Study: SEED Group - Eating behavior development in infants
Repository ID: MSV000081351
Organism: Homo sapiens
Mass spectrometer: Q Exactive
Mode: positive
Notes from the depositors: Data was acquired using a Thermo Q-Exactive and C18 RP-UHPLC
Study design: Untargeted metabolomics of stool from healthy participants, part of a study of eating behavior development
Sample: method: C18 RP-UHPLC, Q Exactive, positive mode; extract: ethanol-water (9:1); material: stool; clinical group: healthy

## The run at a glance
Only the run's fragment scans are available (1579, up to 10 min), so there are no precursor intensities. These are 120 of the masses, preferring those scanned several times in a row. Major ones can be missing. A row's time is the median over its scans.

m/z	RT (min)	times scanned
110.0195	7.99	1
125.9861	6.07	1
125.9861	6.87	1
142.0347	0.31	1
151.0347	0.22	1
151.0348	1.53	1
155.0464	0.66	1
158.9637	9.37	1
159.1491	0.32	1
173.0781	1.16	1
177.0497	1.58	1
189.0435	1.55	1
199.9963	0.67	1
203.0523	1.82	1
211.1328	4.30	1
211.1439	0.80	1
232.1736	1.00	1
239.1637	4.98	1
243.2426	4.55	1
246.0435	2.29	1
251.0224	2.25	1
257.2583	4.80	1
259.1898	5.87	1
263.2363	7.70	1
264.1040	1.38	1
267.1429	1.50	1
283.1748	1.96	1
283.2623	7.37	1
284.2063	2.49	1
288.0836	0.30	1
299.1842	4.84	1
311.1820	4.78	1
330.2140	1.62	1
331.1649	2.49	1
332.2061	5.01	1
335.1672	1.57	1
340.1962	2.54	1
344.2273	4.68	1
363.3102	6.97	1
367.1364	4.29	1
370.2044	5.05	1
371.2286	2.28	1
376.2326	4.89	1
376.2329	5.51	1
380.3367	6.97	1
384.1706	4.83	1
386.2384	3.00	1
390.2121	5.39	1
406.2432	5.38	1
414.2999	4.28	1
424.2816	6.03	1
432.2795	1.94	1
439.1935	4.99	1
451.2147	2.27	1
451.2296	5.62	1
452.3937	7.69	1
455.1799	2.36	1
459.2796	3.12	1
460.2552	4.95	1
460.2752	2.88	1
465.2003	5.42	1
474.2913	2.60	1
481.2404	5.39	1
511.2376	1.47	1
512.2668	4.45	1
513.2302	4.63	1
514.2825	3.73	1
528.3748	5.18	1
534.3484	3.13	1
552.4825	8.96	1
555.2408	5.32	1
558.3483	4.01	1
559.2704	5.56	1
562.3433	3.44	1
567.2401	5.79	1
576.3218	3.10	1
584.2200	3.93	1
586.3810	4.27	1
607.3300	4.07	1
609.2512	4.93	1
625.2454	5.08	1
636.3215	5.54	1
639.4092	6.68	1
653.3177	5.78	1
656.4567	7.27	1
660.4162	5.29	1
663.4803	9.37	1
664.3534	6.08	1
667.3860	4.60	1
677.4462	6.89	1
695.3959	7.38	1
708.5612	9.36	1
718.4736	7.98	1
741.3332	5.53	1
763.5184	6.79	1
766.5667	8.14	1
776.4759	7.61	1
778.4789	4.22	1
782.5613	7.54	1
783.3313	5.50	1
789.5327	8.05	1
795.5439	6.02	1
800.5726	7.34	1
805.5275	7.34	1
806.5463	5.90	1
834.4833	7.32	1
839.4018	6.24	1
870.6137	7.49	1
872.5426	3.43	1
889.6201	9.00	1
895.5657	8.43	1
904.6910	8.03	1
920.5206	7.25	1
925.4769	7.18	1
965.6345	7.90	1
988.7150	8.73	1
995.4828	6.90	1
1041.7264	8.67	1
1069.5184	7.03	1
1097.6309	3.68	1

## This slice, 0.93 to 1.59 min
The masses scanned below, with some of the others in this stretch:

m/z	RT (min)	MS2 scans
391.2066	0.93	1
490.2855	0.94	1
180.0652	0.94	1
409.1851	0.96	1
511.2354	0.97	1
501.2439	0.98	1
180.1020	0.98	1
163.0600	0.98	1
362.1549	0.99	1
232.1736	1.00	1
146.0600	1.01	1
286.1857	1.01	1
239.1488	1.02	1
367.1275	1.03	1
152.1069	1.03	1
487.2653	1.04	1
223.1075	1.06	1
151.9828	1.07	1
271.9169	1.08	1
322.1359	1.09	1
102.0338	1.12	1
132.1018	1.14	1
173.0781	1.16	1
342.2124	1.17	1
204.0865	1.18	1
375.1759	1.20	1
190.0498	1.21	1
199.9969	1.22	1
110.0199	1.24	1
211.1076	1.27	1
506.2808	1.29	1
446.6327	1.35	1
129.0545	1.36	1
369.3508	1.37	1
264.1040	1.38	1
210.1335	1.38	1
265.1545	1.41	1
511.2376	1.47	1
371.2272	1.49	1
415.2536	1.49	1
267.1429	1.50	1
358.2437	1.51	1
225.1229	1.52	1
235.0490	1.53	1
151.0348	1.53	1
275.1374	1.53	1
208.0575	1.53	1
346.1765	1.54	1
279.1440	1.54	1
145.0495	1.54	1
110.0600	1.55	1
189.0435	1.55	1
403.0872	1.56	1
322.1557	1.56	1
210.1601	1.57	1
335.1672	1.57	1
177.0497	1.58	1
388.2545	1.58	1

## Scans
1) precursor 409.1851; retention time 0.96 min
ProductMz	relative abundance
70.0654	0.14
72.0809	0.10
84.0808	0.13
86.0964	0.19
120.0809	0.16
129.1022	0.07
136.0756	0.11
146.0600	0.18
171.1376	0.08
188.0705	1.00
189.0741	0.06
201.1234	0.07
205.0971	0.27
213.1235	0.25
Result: Ion formula C22H25N4O4+; adduct and structure open.
Peak formulas, by exact mass:
213.1235 C10H17N2O3+
205.0971 C11H13N2O2+
201.1234 C9H17N2O3+
188.0705 C11H10NO2+
171.1376 C10H19O2+
146.0600 C9H8NO+
136.0756 C8H10NO+
129.1022 C6H13N2O+
120.0809 C8H10N+
86.0964 C5H12N+
84.0808 C5H10N+
72.0809 C4H10N+
70.0654 C4H8N+

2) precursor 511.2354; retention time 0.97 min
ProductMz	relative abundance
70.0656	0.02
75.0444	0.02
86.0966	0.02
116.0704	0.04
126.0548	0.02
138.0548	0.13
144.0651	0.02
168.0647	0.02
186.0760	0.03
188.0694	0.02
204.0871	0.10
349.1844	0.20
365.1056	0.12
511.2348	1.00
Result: Ion formula C20H40NaO13+; adduct and structure open. This ion alone may not settle the call.

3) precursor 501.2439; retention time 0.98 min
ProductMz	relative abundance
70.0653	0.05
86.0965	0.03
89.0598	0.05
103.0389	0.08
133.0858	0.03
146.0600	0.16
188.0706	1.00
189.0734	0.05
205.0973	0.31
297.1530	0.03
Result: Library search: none. Candidate ion formulas, none certain: C24H41N2O5S2+ 0.13. Small ions: 103.0389 C4H7O3+.

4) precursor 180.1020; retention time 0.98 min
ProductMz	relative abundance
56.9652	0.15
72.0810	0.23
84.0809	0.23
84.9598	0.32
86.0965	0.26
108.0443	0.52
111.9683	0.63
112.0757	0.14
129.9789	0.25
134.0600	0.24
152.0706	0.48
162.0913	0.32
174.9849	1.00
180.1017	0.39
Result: Ion C10H14NO2+, likely [M+H]+ of C10H13NO2; structure open.

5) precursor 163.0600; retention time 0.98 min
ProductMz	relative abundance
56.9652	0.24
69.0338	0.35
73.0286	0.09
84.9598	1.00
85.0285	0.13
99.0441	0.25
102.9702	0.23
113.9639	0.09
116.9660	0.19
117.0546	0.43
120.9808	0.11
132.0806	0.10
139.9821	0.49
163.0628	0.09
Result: Ion formula C6H11O5+; adduct and structure open. Some main peaks are unassigned, so the spectrum may be mixed.

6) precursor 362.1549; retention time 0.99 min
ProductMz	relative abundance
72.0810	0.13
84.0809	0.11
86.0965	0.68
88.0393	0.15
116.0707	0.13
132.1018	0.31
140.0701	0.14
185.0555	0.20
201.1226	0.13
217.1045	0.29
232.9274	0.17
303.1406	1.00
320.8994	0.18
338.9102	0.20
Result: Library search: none. No formula scored well. Small ions: 132.1018 C6H14NO2+, 116.0707 C5H10NO2+, 88.0393 C3H6NO2+, 86.0965 C5H12N+, 84.0809 C5H10N+, 72.0810 C4H10N+. Possible markers: 86.0965 (leucine or isoleucine immonium).

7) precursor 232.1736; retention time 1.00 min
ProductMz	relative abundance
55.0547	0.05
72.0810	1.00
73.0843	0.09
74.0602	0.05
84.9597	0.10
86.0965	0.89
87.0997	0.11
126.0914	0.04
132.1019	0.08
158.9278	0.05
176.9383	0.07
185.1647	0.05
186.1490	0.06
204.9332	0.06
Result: [M+H]+ of C11H22N2O3; a weak lead is ValylIsoleucine, CCC(C)C(NC(=O)C(N)C(C)C)C(=O)O or something close to it. Likely class: Carboxylic acids and derivatives. The selected precursor is its M+1 isotope peak.

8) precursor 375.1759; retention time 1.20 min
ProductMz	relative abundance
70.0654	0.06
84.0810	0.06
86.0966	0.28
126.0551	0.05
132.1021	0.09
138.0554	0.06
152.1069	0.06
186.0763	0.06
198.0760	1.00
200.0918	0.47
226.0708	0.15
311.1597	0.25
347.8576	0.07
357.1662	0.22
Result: Tentative composition C16H27N2O8+. Likely class: Carboxylic acids and derivatives.
Structure candidates for C16H26N2O8 [M+H]+, most likely first:
CCOC(=O)C1OC1C(=O)NC(C(=O)NC(C(=O)O)C(C)CC)C(C)O 0.31
not listed 0.69
Peak formulas, by exact mass:
357.1662 C16H25N2O7+ loss of H2O
311.1597 C15H23N2O5+ loss of CH2O2 + H2O
226.0708 C10H12NO5+
200.0918 C9H14NO4+
198.0760 C9H12NO4+
186.0763 C8H12NO4+
152.1069 C9H14NO+
138.0554 C7H8NO2+
132.1021 C6H14NO2+
126.0551 C6H8NO2+
86.0966 C5H12N+
84.0810 C5H10N+
70.0654 C4H8N+

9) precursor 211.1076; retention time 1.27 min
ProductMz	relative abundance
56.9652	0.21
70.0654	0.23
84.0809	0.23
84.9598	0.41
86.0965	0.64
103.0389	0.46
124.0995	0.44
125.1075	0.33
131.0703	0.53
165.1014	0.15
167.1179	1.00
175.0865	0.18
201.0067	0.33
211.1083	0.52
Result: Ion formula C10H15N2O3+; adduct and structure open.
Peak formulas, by exact mass:
211.1083 precursor
175.0865 C10H11N2O+ loss of 2 H2O
167.1179 C9H15N2O+ loss of CO2
165.1014 C9H13N2O+ loss of CH2O2
131.0703 C6H11O3+ loss of C4H4N2
125.1075 C7H13N2+ loss of C3H2O3
103.0389 C4H7O3+
86.0965 C5H12N+
84.0809 C5H10N+
70.0654 C4H8N+

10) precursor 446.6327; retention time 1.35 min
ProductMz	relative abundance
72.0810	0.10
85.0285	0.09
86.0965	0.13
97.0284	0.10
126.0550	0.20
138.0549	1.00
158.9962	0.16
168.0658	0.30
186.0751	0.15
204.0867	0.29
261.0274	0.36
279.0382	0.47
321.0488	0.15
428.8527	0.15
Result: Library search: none. No formula scored well. Small ions: 168.0658 C8H10NO3+, 138.0549 C7H8NO2+, 126.0550 C6H8NO2+, 97.0284 C5H5O2+, 86.0965 C5H12N+, 85.0285 C4H5O2+, 72.0810 C4H10N+.

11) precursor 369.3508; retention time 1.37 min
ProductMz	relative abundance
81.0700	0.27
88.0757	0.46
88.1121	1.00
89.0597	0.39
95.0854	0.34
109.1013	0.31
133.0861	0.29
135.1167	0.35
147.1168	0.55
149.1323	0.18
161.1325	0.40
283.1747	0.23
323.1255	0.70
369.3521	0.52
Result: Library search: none. No formula scored well. Small ions: 161.1325 C12H17+, 149.1323 C11H17+, 147.1168 C11H15+, 135.1167 C10H15+, 109.1013 C8H13+, 95.0854 C7H11+, 89.0597 C4H9O2+, 88.1121 C5H14N+, 88.0757 C4H10NO+, 81.0700 C6H9+. Possible markers: 89.0597 (polyethylene glycol unit).

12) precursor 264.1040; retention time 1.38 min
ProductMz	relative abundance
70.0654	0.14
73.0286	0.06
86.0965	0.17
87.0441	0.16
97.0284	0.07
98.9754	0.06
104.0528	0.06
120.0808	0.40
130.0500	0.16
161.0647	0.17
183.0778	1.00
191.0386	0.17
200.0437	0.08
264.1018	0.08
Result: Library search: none. No formula scored well. Small ions: 120.0808 C8H10N+, 97.0284 C5H5O2+, 87.0441 C4H7O2+, 86.0965 C5H12N+, 73.0286 C3H5O2+, 70.0654 C4H8N+. Possible markers: 120.0808 (phenylalanine immonium), 86.0965 (leucine or isoleucine immonium).

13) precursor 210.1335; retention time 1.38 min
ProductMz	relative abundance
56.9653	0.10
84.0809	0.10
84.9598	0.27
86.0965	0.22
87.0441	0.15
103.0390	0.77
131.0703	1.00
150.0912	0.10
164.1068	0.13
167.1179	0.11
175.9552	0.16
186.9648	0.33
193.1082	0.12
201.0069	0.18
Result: Tentative composition C8H20NO5+.
Structure candidates for C8H16O5 [M+NH4]+, most likely first:
2-[2-(2-hydroxyethoxy)ethoxy]ethyl acetate, CC(=O)OCCOCCOCCO 0.10
not listed 0.90
Peak formulas, by exact mass:
131.0703 C6H11O3+
103.0390 C4H7O3+
87.0441 C4H7O2+
86.0965 C5H12N+
84.0809 C5H10N+

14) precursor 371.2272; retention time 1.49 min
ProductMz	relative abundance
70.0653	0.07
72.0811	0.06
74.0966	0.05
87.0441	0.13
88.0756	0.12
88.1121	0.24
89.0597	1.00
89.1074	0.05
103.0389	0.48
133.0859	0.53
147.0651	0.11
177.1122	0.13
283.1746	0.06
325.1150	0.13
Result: Likely Octaethylene glycol, OCCOCCOCCOCCOCCOCCOCCOCCO (C16H34O9, [M+H]+).
Structure candidates for C16H34O9 [M+H]+, most likely first:
Octaethylene glycol, OCCOCCOCCOCCOCCOCCOCCOCCO 0.81
not listed 0.19
Peak formulas, by exact mass:
283.1746 C12H27O7+ (piece *OCCOCCOCCOCCOCCOCCO)
177.1122 C8H17O4+ (piece *CCOCCOCCOCCO)
147.0651 C6H11O4+
103.0389 C4H7O3+
89.0597 C4H9O2+ (piece *CCOCCO)
87.0441 C4H7O2+

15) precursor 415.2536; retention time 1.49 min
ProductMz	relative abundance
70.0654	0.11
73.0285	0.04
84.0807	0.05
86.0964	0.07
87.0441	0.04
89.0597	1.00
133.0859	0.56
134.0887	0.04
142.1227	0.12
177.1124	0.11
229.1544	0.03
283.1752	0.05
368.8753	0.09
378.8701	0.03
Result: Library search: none. No formula scored well. Small ions: 142.1227 C8H16NO+, 89.0597 C4H9O2+, 86.0964 C5H12N+, 84.0807 C5H10N+, 70.0654 C4H8N+. Possible markers: 89.0597 (polyethylene glycol unit).

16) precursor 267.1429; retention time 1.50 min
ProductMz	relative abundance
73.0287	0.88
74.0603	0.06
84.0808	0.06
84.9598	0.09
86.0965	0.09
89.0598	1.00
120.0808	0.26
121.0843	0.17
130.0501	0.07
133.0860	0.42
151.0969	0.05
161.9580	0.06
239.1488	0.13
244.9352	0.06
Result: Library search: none. Candidate ion formulas, none certain: C11H23O7+ 0.42. Precursor loses CO to 239.1488, C6H10O4 to 121.0843. Small ions: 130.0501 C5H8NO3+, 89.0598 C4H9O2+, 86.0965 C5H12N+, 84.0808 C5H10N+, 74.0603 C3H8NO+, 73.0287 C3H5O2+. Possible markers: 89.0598 (polyethylene glycol unit).

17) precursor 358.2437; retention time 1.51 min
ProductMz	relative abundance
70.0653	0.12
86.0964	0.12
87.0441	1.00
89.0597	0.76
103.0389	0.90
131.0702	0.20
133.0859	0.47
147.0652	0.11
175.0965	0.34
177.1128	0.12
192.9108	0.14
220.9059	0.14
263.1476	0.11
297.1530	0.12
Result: Tentative composition C15H36NO8+. This spectrum alone may not be enough to confirm it.
Peak formulas, by exact mass:
177.1128 C8H17O4+
175.0965 C8H15O4+
147.0652 C6H11O4+
131.0702 C6H11O3+
103.0389 C4H7O3+
89.0597 C4H9O2+
87.0441 C4H7O2+

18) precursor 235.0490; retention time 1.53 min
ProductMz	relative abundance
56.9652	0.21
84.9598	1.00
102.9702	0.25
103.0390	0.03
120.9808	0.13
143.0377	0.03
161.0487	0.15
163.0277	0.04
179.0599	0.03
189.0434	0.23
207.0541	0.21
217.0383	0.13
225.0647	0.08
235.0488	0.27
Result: Reads as calcium adduct ion (CaC7H15O6+).

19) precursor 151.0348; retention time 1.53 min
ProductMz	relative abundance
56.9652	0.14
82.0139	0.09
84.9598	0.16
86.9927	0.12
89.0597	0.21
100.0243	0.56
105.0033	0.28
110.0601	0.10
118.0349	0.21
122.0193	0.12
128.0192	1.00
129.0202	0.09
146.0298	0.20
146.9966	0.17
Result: Reads as magnesium adduct ion (MgC5H7N2O2+). A better scan would help confirm this.

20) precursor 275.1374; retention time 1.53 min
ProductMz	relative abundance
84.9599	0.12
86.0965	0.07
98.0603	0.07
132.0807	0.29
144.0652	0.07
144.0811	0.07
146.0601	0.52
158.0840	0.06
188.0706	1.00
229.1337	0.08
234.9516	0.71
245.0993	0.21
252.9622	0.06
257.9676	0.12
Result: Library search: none. No formula scored well. Small ions: 144.0652 C6H10NO3+, 132.0807 C9H10N+, 98.0603 C5H8NO+, 86.0965 C5H12N+.

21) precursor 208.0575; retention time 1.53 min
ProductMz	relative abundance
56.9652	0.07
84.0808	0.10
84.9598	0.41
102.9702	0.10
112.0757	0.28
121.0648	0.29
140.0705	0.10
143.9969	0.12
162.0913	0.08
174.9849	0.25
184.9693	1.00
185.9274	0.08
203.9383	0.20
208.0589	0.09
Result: Ion formula C8H11NNaO4+; adduct and structure open. This ion alone may not settle the call. Some main peaks are unassigned, so the spectrum may be mixed.

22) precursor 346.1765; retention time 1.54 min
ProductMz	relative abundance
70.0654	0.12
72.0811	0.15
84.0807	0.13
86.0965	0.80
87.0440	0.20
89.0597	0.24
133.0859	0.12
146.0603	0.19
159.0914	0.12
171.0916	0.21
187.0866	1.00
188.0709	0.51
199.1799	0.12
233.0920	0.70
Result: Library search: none. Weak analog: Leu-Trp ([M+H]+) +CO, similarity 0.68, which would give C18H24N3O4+. Candidate ion formulas, none certain: C18H24N3O4+ 0.81. Top candidate: [M+H]+ of C18H23N3O4. If C18H24N3O4+: fragment formulas: 233.0920 C12H13N2O3+, 188.0709 C11H10NO2+, 187.0866 C11H11N2O+, 171.0916 C11H11N2+, 159.0914 C10H11N2+, 146.0603 C9H8NO+, 87.0440 C4H7O2+, 86.0965 C5H12N+, 84.0807 C5H10N+, 72.0811 C4H10N+, 70.0654 C4H8N+.

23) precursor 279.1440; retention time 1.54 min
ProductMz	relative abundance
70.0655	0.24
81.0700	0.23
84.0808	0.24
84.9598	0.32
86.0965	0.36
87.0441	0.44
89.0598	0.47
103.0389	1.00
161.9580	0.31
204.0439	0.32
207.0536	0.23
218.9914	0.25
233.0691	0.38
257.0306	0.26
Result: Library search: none. No formula scored well. Small ions: 103.0389 C4H7O3+, 89.0598 C4H9O2+, 87.0441 C4H7O2+, 86.0965 C5H12N+, 84.0808 C5H10N+, 81.0700 C6H9+, 70.0655 C4H8N+. Possible markers: 89.0598 (polyethylene glycol unit), 86.0965 (leucine or isoleucine immonium), 84.0808 (lysine or pipecolate immonium).

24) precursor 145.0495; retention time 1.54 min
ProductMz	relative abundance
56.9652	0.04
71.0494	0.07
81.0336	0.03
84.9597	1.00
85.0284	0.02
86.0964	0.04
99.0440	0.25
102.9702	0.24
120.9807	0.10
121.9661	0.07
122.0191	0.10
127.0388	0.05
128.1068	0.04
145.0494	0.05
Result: Tentative composition C6H9O4+. Some main peaks are unassigned, so the spectrum may be mixed.

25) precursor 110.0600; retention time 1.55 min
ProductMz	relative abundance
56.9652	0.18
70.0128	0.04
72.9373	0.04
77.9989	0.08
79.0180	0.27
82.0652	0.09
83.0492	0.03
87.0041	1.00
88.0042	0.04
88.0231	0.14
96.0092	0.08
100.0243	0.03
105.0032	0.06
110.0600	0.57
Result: Tentative composition C6H8NO+. May be an in-source fragment. Some main peaks are unassigned, so the spectrum may be mixed.

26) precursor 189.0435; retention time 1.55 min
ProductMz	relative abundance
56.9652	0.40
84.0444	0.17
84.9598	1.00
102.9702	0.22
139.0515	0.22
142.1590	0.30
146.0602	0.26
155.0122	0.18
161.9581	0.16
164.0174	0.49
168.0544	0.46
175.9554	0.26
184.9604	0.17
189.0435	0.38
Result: Reads as calcium adduct ion (CaC6H13O4+).

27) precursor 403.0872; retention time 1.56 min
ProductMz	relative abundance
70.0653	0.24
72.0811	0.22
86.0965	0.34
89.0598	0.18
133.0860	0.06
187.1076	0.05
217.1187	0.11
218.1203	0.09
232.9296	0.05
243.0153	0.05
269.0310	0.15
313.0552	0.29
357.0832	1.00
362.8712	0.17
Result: Tentative composition C20H20ClN2O3S+.
Peak formulas, by exact mass:
357.0832 C19H18ClN2OS+ loss of CH2O2
313.0552 C17H14ClN2S+ loss of C3H6O3
187.1076 C8H15N2O3+
86.0965 C5H12N+
72.0811 C4H10N+
70.0653 C4H8N+

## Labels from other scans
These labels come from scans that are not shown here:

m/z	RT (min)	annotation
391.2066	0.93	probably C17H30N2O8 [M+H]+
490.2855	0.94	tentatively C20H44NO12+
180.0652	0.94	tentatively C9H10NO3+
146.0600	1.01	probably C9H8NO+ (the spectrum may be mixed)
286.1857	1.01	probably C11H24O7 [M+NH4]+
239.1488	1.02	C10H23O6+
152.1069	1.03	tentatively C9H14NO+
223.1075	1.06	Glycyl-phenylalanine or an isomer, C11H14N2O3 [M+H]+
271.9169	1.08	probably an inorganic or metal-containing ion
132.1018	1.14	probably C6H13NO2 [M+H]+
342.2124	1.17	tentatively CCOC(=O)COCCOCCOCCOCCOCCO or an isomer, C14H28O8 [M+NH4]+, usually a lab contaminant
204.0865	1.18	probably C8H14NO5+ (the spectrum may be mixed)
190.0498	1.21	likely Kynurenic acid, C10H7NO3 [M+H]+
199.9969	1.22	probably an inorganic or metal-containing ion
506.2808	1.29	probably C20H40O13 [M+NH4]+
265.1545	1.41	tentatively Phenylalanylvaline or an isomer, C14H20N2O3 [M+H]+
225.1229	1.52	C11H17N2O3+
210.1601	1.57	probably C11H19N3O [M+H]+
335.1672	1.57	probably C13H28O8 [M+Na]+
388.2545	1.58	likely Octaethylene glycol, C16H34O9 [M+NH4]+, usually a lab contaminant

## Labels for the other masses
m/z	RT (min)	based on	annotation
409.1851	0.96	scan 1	C22H25N4O4+
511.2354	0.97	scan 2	probably C20H40NaO13+
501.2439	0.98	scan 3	unassigned
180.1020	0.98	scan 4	probably C10H13NO2 [M+H]+
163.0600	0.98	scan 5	probably C6H11O5+ (the spectrum may be mixed)
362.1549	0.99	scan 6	unassigned
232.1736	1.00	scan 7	perhaps an isotope peak of C11H23N2O3+
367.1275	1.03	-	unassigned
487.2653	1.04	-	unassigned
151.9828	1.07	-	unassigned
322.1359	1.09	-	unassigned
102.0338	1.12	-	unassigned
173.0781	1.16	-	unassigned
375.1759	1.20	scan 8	tentatively C16H27N2O8+
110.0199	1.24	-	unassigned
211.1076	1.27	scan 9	C10H15N2O3+
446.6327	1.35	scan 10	unassigned
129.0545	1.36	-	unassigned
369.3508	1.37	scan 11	unassigned
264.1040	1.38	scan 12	unassigned
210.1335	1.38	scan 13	tentatively C8H20NO5+
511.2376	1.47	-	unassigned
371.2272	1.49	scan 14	likely Octaethylene glycol, C16H34O9 [M+H]+, usually a lab contaminant
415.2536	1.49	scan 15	unassigned
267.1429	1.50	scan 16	unassigned
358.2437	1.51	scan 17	tentatively C15H36NO8+
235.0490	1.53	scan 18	probably a calcium adduct ion
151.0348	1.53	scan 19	probably a magnesium adduct ion
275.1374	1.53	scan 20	unassigned
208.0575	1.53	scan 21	probably C8H11NNaO4+ (the spectrum may be mixed)
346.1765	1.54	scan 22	unassigned
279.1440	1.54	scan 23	unassigned
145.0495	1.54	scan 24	tentatively C6H9O4+ (the spectrum may be mixed)
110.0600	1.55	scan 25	tentatively C6H8NO+ (the spectrum may be mixed)
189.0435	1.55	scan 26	probably a calcium adduct ion
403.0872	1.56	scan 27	tentatively C20H20ClN2O3S+
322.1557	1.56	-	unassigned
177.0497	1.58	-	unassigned